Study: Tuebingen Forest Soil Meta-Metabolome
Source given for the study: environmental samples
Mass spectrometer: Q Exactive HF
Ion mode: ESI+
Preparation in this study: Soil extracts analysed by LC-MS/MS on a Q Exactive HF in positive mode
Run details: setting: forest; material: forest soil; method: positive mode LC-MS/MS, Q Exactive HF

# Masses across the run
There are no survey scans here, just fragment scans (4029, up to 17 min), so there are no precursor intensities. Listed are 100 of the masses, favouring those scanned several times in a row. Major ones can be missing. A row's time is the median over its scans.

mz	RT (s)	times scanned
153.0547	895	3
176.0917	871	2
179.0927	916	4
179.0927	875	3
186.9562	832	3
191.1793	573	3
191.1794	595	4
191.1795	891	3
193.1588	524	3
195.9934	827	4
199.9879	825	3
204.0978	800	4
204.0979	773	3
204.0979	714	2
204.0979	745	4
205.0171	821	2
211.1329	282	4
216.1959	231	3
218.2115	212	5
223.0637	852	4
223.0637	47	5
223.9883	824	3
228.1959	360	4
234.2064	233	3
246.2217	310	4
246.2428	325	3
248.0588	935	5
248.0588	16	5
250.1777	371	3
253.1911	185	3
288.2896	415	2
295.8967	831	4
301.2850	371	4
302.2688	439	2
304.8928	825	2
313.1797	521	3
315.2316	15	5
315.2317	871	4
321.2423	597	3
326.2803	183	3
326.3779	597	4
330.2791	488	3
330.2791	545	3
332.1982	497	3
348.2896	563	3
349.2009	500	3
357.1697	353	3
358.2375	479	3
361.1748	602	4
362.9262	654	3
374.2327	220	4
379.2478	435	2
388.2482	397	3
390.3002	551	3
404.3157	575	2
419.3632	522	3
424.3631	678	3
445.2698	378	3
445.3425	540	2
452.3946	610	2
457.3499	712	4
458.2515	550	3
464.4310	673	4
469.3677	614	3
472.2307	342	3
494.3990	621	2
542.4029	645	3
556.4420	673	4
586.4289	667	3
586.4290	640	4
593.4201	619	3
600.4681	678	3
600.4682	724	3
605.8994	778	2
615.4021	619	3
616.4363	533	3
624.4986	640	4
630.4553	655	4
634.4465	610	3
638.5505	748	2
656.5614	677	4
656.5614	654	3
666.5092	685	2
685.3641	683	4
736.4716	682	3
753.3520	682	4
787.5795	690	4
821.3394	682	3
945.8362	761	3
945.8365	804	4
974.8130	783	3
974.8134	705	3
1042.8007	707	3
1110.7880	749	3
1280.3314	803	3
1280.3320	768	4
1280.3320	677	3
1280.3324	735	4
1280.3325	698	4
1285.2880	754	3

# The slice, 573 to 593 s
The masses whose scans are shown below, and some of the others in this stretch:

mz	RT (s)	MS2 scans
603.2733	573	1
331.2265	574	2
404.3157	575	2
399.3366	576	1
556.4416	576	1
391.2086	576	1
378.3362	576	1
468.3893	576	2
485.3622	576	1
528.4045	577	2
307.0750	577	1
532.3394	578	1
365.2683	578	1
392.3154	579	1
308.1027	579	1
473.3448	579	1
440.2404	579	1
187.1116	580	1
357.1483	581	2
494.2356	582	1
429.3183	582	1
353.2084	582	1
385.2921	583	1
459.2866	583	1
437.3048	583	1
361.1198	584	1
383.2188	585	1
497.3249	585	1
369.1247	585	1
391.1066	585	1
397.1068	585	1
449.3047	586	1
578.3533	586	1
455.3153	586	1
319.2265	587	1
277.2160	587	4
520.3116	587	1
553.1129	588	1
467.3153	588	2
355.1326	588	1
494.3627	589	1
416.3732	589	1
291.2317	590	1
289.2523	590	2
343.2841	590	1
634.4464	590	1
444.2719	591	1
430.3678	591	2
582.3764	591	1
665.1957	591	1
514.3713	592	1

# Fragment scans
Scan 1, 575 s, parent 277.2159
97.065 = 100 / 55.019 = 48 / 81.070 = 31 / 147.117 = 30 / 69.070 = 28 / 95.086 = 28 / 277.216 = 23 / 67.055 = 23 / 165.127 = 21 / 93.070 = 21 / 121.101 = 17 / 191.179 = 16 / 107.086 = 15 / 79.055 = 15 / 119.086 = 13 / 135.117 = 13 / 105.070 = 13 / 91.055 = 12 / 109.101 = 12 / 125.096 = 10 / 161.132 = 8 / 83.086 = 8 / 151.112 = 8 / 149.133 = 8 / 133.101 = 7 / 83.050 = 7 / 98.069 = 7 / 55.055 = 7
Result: The ion is C18H29O2+. (p = 1.00).
Peaks:
  55.019: C3H3O+
  55.055: C4H7+
  67.055: C5H7+
  69.070: C5H9+
  79.055: C6H7+
  81.070: C6H9+
  83.050: C5H7O+
  83.086: C6H11+
  91.055: C7H7+
  93.070: C7H9+
  95.086: C7H11+
  97.065: C6H9O+
  105.070: C8H9+
  107.086: C8H11+
  109.101: C8H13+
  119.086: C9H11+
  125.096: C8H13O+
  135.117: C10H15+
  147.117: C11H15+
  149.133: C11H17+
  151.112: C10H15O+
  161.132: C12H17+
  165.127: C11H17O+
  191.179: C14H23+ loss of C4H6O2
  277.216: C18H29O2+ precursor

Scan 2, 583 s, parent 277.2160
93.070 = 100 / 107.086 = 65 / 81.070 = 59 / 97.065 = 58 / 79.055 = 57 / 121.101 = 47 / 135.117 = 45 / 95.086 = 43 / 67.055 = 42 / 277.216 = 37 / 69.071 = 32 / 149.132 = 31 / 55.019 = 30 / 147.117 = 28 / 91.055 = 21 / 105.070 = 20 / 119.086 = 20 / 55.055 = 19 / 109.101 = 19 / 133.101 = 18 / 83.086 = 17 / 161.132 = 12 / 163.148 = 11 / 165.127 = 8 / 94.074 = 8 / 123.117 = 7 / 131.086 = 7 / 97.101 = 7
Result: The ion is C18H29O2+. (p = 1.00).
Peaks:
  55.019: C3H3O+
  55.055: C4H7+
  67.055: C5H7+
  69.071: C5H9+
  79.055: C6H7+
  81.070: C6H9+
  83.086: C6H11+
  91.055: C7H7+
  93.070: C7H9+
  95.086: C7H11+
  97.065: C6H9O+
  97.101: C7H13+
  105.070: C8H9+
  107.086: C8H11+
  109.101: C8H13+
  119.086: C9H11+
  123.117: C9H15+
  131.086: C10H11+
  135.117: C10H15+
  147.117: C11H15+
  149.132: C11H17+
  161.132: C12H17+
  163.148: C12H19+
  165.127: C11H17O+
  277.216: C18H29O2+ precursor

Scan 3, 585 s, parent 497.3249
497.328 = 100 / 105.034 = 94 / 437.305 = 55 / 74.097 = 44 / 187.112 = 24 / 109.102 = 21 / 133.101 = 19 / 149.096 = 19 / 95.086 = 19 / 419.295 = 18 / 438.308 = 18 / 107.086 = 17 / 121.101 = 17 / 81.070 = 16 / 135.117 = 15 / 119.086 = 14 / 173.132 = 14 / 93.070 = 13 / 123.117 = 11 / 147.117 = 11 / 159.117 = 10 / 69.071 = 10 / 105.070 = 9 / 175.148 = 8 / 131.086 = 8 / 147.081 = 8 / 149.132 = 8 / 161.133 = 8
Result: Precursor loses C2H4O2 to 437.305. By mass alone: 173.132 C13H17+, 161.133 C12H17+, 159.117 C12H15+, 149.132 C11H17+, 149.096 C10H13O+, 147.117 C11H15+, 135.117 C10H15+, 131.086 C10H11+, 123.117 C9H15+, 119.086 C9H11+, 109.102 C8H13+, 107.086 C8H11+, 105.070 C8H9+, 95.086 C7H11+, 93.070 C7H9+, 81.070 C6H9+, 74.097 C4H12N+, 69.071 C5H9+.

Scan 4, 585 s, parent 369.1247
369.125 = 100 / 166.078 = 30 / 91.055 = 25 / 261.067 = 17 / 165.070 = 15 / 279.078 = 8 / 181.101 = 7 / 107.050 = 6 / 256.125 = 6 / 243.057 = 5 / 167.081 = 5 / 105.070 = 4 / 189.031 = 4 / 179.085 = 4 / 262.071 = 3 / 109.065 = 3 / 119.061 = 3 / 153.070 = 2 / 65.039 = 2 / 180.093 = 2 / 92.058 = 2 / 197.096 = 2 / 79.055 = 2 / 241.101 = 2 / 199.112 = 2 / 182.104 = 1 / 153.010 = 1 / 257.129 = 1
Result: The ion is C21H22O4P+. (p = 1.00). Class: Organic phosphoric acids and derivatives.
Peaks:
  65.039: C5H5+
  79.055: C6H7+
  91.055: C7H7+
  105.070: C8H9+
  107.050: C7H7O+
  109.065: C7H9O+
  153.070: C12H9+
  165.070: C13H9+
  166.078: C13H10+•
  179.085: C14H11+
  181.101: C14H13+
  189.031: C7H10O4P+
  197.096: C14H13O+
  199.112: C14H15O+
  241.101: C19H13+
  256.125: C20H16+•
  261.067: C14H14O3P+
  279.078: C14H16O4P+ loss of C7H6
  369.125: C21H22O4P+ precursor

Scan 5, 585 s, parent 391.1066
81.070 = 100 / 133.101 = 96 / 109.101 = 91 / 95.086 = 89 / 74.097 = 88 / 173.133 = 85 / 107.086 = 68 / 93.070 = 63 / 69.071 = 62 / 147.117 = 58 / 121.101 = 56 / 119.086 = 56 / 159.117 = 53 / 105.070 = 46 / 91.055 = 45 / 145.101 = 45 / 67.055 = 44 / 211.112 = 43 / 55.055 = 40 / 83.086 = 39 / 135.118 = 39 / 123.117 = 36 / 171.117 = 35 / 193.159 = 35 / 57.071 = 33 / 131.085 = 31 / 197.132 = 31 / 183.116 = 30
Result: Tentatively Cc1ccc(OP(=O)(Oc2cccc(C)c2)Oc2ccccc2C)cc1 or a related isomer (C21H21O4P, [M+Na]+). (p = 0.52). Class: Organic phosphoric acids and derivatives. Another ion of the same compound would help confirm this.
Peaks:
  55.055: C4H7+
  57.071: C4H9+
  67.055: C5H7+
  69.071: C5H9+
  81.070: C6H9+
  83.086: C6H11+
  91.055: C7H7+
  93.070: C7H9+
  95.086: C7H11+
  105.070: C8H9+
  107.086: C8H11+
  109.101: C8H13+
  119.086: C9H11+
  123.117: C9H15+
  131.085: C10H11+
  135.118: C10H15+
  145.101: C11H13+
  147.117: C11H15+
  159.117: C12H15+
  171.117: C13H15+
  173.133: C13H17+
  197.132: C15H17+
  211.112: C15H15O+

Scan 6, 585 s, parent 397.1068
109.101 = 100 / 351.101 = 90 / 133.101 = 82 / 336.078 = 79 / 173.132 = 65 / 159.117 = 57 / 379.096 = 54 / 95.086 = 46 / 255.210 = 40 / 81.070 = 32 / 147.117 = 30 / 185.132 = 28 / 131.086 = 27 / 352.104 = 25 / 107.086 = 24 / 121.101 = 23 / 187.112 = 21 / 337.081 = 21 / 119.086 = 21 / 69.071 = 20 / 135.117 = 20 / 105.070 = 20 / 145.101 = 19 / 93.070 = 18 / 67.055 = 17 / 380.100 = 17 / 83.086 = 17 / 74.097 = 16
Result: Precursor loses H2O to 379.096, CH2O2 to 351.101. By mass alone: 173.132 C13H17+, 159.117 C12H15+, 147.117 C11H15+, 145.101 C11H13+, 135.117 C10H15+, 131.086 C10H11+, 119.086 C9H11+, 109.101 C8H13+, 107.086 C8H11+, 105.070 C8H9+, 95.086 C7H11+, 93.070 C7H9+, 83.086 C6H11+, 81.070 C6H9+, 74.097 C4H12N+. Tentative formulas, best first: C17H21N2O7S+ 0.42.

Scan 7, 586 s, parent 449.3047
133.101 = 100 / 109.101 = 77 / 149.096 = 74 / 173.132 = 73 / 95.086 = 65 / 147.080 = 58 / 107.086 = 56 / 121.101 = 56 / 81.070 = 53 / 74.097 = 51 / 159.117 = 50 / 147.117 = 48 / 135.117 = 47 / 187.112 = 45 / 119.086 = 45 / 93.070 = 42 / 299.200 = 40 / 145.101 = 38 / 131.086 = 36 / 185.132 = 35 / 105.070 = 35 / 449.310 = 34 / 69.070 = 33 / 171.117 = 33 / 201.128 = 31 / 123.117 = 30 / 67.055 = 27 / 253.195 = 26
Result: The ion is C30H41O3+. (p = 0.99).
Peaks:
  67.055: C5H7+
  69.070: C5H9+
  81.070: C6H9+
  93.070: C7H9+
  95.086: C7H11+
  105.070: C8H9+
  107.086: C8H11+
  109.101: C8H13+
  119.086: C9H11+
  123.117: C9H15+
  131.086: C10H11+
  135.117: C10H15+
  145.101: C11H13+
  147.080: C10H11O+
  147.117: C11H15+
  149.096: C10H13O+
  159.117: C12H15+
  171.117: C13H15+
  173.132: C13H17+
  185.132: C14H17+
  187.112: C13H15O+
  201.128: C14H17O+
  253.195: C19H25+
  449.310: C30H41O3+ precursor

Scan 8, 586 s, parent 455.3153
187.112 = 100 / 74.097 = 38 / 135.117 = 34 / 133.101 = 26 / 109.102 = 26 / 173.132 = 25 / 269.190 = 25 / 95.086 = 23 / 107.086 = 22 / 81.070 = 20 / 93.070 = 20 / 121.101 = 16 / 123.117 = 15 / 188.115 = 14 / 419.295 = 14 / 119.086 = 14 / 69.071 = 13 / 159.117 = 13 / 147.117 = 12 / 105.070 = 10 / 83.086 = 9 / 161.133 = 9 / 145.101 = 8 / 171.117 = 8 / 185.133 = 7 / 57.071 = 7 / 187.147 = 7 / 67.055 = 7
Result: The ion is C29H43O4+. (p = 0.99).
Peaks:
  57.071: C4H9+
  67.055: C5H7+
  69.071: C5H9+
  81.070: C6H9+
  83.086: C6H11+
  93.070: C7H9+
  95.086: C7H11+
  105.070: C8H9+
  107.086: C8H11+
  109.102: C8H13+
  119.086: C9H11+
  123.117: C9H15+
  135.117: C10H15+
  145.101: C11H13+
  147.117: C11H15+
  159.117: C12H15+
  161.133: C12H17+
  171.117: C13H15+
  173.132: C13H17+
  185.133: C14H17+
  187.112: C13H15O+
  269.190: C19H25O+
  419.295: C29H39O2+ loss of 2 H2O

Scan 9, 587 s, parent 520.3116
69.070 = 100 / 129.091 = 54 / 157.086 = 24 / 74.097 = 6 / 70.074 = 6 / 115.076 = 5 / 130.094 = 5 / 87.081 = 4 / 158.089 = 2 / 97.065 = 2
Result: C25H46NO10+; most likely C25H42O10 as [M+NH4]+. No structure assigned. (p = 0.97).
Peaks:
  69.070: C5H9+
  87.081: C5H11O+
  115.076: C6H11O2+
  129.091: C7H13O2+
  157.086: C8H13O3+
Possible structures for C25H42O10 [M+NH4]+ (probability):
  0.10 CCC(C)C(OC(C)=O)C(=O)OC(C(=O)OC(C(=O)OC(C(=O)O)C(C)C)C(C)CC)C(C)CC (in silico)
  0.90 not listed

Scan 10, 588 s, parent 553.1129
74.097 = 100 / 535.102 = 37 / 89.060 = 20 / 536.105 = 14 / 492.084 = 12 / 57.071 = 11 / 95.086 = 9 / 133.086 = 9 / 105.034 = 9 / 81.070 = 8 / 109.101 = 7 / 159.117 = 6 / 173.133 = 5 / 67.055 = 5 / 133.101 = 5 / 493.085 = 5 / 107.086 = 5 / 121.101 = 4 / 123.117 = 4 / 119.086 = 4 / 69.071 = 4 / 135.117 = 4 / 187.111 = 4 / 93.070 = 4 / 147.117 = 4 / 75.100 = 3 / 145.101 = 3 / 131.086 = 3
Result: By mass alone: 173.133 C13H17+, 109.101 C8H13+, 95.086 C7H11+, 89.060 C4H9O2+, 81.070 C6H9+, 74.097 C4H12N+.

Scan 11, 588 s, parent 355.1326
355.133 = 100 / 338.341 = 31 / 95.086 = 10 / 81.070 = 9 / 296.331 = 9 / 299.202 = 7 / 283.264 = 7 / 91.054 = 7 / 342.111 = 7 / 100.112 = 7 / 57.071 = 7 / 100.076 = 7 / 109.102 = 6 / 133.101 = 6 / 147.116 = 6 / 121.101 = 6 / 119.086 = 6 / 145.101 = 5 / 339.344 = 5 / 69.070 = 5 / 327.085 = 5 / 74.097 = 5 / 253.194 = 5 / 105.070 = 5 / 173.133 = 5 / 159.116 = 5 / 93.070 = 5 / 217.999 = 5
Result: By mass alone: 173.133 C13H17+, 119.086 C9H11+, 109.102 C8H13+, 105.070 C8H9+, 100.112 C6H14N+, 100.076 C5H10NO+, 95.086 C7H11+, 93.070 C7H9+, 91.054 C7H7+, 81.070 C6H9+, 74.097 C4H12N+, 69.070 C5H9+.

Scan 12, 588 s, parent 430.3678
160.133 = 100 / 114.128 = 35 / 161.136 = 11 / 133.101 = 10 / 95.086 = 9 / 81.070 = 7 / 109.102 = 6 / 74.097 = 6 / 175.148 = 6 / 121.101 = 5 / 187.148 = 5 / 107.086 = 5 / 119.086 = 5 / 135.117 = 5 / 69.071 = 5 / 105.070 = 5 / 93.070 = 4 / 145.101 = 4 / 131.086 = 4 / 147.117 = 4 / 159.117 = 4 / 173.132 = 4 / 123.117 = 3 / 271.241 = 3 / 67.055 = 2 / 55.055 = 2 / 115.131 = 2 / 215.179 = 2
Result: C28H48NO2+; most likely C28H47NO2 as [M+H]+. No structure assigned. (p = 0.82).
Peaks:
  69.071: C5H9+
  74.097: C4H12N+
  81.070: C6H9+
  93.070: C7H9+
  95.086: C7H11+
  105.070: C8H9+
  107.086: C8H11+
  109.102: C8H13+
  114.128: C7H16N+
  119.086: C9H11+
  135.117: C10H15+
  160.133: C8H18NO2+
  175.148: C13H19+
  187.148: C14H19+

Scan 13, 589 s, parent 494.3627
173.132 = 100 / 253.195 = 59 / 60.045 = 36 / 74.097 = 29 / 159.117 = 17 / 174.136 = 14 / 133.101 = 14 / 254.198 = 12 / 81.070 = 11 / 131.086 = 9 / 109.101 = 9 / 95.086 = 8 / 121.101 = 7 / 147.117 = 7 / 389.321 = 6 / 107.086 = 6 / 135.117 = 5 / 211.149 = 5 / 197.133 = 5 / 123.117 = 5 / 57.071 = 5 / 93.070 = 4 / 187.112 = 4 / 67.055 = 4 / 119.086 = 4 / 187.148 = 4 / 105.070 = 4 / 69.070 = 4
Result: Ion formula probably C32H48NO3+. Another ion of the same compound would help confirm this. (p = 0.88).
Peaks:
  57.071: C4H9+
  60.045: C2H6NO+
  67.055: C5H7+
  74.097: C4H12N+
  81.070: C6H9+
  93.070: C7H9+
  95.086: C7H11+
  107.086: C8H11+
  109.101: C8H13+
  119.086: C9H11+
  123.117: C9H15+
  131.086: C10H11+
  135.117: C10H15+
  147.117: C11H15+
  159.117: C12H15+
  173.132: C13H17+
  187.112: C13H15O+
  187.148: C14H19+
  197.133: C15H17+
  211.149: C16H19+
  253.195: C19H25+
  389.321: C29H41+

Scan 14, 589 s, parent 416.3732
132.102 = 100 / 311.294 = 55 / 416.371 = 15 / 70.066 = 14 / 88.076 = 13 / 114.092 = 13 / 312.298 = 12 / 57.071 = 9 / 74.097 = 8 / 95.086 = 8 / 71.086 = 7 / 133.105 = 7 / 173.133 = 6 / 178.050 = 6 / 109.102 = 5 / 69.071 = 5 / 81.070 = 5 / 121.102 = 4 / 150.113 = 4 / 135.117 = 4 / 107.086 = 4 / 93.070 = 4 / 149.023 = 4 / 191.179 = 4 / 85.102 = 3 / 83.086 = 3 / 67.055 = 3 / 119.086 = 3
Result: Tentatively CCCCCCCCCCCCCCCCCC(=O)OCCN(CCO)CCO or a related isomer (C24H49NO4, [M+H]+). (p = 0.58). Class: Fatty Acyls.
Peaks:
  57.071: C4H9+
  69.071: C5H9+
  70.066: C4H8N+
  71.086: C5H11+
  74.097: C4H12N+
  81.070: C6H9+
  88.076: C4H10NO+
  95.086: C7H11+
  107.086: C8H11+
  109.102: C8H13+
  114.092: C6H12NO+
  132.102: C6H14NO2+
  135.117: C10H15+
  150.113: C6H16NO3+
  173.133: C13H17+
  311.294: C20H39O2+
  416.371: C24H50NO4+ precursor

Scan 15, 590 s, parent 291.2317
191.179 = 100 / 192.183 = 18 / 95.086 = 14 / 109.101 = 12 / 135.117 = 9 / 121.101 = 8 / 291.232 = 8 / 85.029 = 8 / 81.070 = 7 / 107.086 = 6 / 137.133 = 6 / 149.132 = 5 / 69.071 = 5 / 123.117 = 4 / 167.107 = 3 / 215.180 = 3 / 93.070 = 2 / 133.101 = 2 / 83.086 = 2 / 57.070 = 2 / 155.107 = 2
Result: The ion is C19H31O2+. (p = 0.99).
Peaks:
  69.071: C5H9+
  81.070: C6H9+
  85.029: C4H5O2+
  95.086: C7H11+
  107.086: C8H11+
  109.101: C8H13+
  135.117: C10H15+
  137.133: C10H17+
  149.132: C11H17+
  191.179: C14H23+
  291.232: C19H31O2+ precursor

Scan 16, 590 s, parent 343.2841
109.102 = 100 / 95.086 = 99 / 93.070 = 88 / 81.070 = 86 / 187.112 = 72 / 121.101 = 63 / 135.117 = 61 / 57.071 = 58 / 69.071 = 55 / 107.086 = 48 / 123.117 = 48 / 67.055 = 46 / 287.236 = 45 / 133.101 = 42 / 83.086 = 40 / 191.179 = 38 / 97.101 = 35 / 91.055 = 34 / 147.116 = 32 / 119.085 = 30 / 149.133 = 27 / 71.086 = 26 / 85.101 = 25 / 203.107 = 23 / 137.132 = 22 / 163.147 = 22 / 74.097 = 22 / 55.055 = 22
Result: C20H39O4+; most likely C20H38O4 as [M+H]+. No structure assigned. (p = 0.92).
Peaks:
  55.055: C4H7+
  57.071: C4H9+
  67.055: C5H7+
  69.071: C5H9+
  71.086: C5H11+
  81.070: C6H9+
  83.086: C6H11+
  85.101: C6H13+
  91.055: C7H7+
  93.070: C7H9+
  95.086: C7H11+
  97.101: C7H13+
  107.086: C8H11+
  109.102: C8H13+
  119.085: C9H11+
  123.117: C9H15+
  135.117: C10H15+
  137.132: C10H17+
  147.116: C11H15+
  149.133: C11H17+

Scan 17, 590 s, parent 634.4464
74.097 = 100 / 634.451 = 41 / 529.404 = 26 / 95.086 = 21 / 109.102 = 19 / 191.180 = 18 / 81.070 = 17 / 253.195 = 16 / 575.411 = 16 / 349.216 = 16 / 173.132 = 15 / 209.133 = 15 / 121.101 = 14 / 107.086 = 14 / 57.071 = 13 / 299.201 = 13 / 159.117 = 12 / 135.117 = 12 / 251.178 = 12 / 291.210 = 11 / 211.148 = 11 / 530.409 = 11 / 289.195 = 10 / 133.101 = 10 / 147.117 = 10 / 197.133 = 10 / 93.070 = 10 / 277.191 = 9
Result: Ion formula probably C40H60NO5+. A better scan would help confirm this. (p = 0.73).
Peaks:
  57.071: C4H9+
  74.097: C4H12N+
  81.070: C6H9+
  93.070: C7H9+
  95.086: C7H11+
  107.086: C8H11+
  109.102: C8H13+
  135.117: C10H15+
  147.117: C11H15+
  159.117: C12H15+
  173.132: C13H17+
  191.180: C14H23+
  197.133: C15H17+
  209.133: C16H17+
  211.148: C16H19+
  253.195: C19H25+
  299.201: C20H27O2+
  349.216: C24H29O2+
  529.404: C37H53O2+
  575.411: C38H55O4+ loss of C2H5NO
  634.451: C40H60NO5+ precursor

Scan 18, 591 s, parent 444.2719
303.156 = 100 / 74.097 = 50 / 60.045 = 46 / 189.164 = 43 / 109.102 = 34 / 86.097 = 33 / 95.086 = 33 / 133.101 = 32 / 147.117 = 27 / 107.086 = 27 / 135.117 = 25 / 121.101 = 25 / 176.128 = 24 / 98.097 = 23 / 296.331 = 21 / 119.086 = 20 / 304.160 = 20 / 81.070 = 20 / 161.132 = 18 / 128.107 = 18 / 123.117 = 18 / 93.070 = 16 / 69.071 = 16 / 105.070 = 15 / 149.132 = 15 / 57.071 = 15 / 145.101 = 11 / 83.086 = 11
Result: By mass alone: 161.132 C12H17+, 149.132 C11H17+, 147.117 C11H15+, 145.101 C11H13+, 135.117 C10H15+, 128.107 C7H14NO+, 123.117 C9H15+, 119.086 C9H11+, 109.102 C8H13+, 107.086 C8H11+, 105.070 C8H9+, 98.097 C6H12N+, 95.086 C7H11+, 93.070 C7H9+, 86.097 C5H12N+, 83.086 C6H11+, 81.070 C6H9+, 74.097 C4H12N+.

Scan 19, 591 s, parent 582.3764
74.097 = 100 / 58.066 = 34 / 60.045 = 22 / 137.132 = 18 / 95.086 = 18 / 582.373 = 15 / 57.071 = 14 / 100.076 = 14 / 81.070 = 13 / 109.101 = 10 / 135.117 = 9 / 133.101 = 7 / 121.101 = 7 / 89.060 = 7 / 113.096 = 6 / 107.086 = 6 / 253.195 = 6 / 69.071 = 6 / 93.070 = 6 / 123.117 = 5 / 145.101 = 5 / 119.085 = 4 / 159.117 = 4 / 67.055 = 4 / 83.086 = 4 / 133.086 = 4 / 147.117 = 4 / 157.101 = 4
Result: By mass alone: 137.132 C10H17+, 135.117 C10H15+, 123.117 C9H15+, 113.096 C7H13O+, 109.101 C8H13+, 107.086 C8H11+, 100.076 C5H10NO+, 95.086 C7H11+, 93.070 C7H9+, 89.060 C4H9O2+, 81.070 C6H9+, 74.097 C4H12N+, 69.071 C5H9+.

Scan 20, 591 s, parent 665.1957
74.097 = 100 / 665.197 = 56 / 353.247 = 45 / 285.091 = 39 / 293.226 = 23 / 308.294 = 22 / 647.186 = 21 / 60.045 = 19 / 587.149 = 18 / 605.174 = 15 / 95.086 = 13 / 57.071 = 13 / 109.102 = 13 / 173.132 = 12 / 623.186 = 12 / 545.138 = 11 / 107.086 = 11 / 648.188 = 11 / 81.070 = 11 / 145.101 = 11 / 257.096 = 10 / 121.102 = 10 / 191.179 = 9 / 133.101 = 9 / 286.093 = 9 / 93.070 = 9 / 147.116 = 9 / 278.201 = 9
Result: Precursor loses H2O to 647.186, C2H2O to 623.186, C6H6 to 587.149. By mass alone: 145.101 C11H13+, 109.102 C8H13+, 107.086 C8H11+, 95.086 C7H11+, 93.070 C7H9+, 81.070 C6H9+, 74.097 C4H12N+, 60.045 C2H6NO+.

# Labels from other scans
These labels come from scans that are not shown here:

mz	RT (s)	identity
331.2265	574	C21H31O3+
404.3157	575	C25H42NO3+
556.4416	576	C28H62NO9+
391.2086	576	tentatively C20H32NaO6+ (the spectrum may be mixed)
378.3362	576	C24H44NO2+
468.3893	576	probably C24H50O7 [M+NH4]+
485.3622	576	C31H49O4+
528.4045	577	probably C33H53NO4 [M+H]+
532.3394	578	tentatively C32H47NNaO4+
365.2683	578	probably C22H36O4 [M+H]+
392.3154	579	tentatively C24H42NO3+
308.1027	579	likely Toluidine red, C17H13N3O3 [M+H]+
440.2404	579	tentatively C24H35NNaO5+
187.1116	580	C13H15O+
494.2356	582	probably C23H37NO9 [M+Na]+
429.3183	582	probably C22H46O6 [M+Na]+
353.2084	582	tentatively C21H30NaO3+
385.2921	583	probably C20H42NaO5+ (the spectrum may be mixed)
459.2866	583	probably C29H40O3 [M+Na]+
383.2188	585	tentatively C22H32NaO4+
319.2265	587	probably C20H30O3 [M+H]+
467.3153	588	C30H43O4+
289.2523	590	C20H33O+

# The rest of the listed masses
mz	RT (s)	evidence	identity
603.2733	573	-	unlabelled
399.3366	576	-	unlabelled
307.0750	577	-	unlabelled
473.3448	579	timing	probably [M+Na]+ of the molecule that gives 468.3893 (C24H50O7)
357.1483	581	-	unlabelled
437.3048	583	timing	probably [M+H]+ of the molecule that gives 459.2866 (C29H40O3)
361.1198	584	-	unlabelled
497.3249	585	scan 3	unlabelled
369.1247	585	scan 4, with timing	probably [M+H]+ of the molecule that gives 391.1066 (tentatively Cc1ccc(OP(=O)(Oc2cccc(C)c2)Oc2ccccc2C)cc1 or an isomer), usually a lab contaminant
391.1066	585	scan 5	tentatively Cc1ccc(OP(=O)(Oc2cccc(C)c2)Oc2ccccc2C)cc1 or an isomer, C21H21O4P [M+Na]+, usually a lab contaminant
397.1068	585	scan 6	unlabelled
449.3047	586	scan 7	C30H41O3+
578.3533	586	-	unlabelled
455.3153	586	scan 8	C29H43O4+
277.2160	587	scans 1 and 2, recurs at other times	C18H29O2+ (perhaps background, or a peak's tail)
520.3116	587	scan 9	probably C25H42O10 [M+NH4]+
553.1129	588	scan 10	unlabelled
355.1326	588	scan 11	unlabelled
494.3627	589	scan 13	tentatively C32H48NO3+
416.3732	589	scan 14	tentatively CCCCCCCCCCCCCCCCCC(=O)OCCN(CCO)CCO or an isomer, C24H49NO4 [M+H]+, usually a lab contaminant
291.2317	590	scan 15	C19H31O2+
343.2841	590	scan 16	probably C20H38O4 [M+H]+
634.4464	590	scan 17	tentatively C40H60NO5+
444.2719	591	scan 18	unlabelled
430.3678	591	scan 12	probably C28H47NO2 [M+H]+
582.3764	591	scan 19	unlabelled
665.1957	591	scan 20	unlabelled
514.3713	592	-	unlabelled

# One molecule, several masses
- At 576 s, 2 masses probably come from one molecule, C24H50O7: 468.3893 [M+NH4]+ and 473.3448 [M+Na]+.
- At 583 s, 2 masses probably come from one molecule, C29H40O3: 459.2866 [M+Na]+ and 437.3048 [M+H]+.
- At 585 s, 2 masses probably come from one molecule, tentatively Cc1ccc(OP(=O)(Oc2cccc(C)c2)Oc2ccccc2C)cc1 or an isomer (C21H21O4P), usually a lab contaminant: 391.1066 [M+Na]+ and 369.1247 [M+H]+.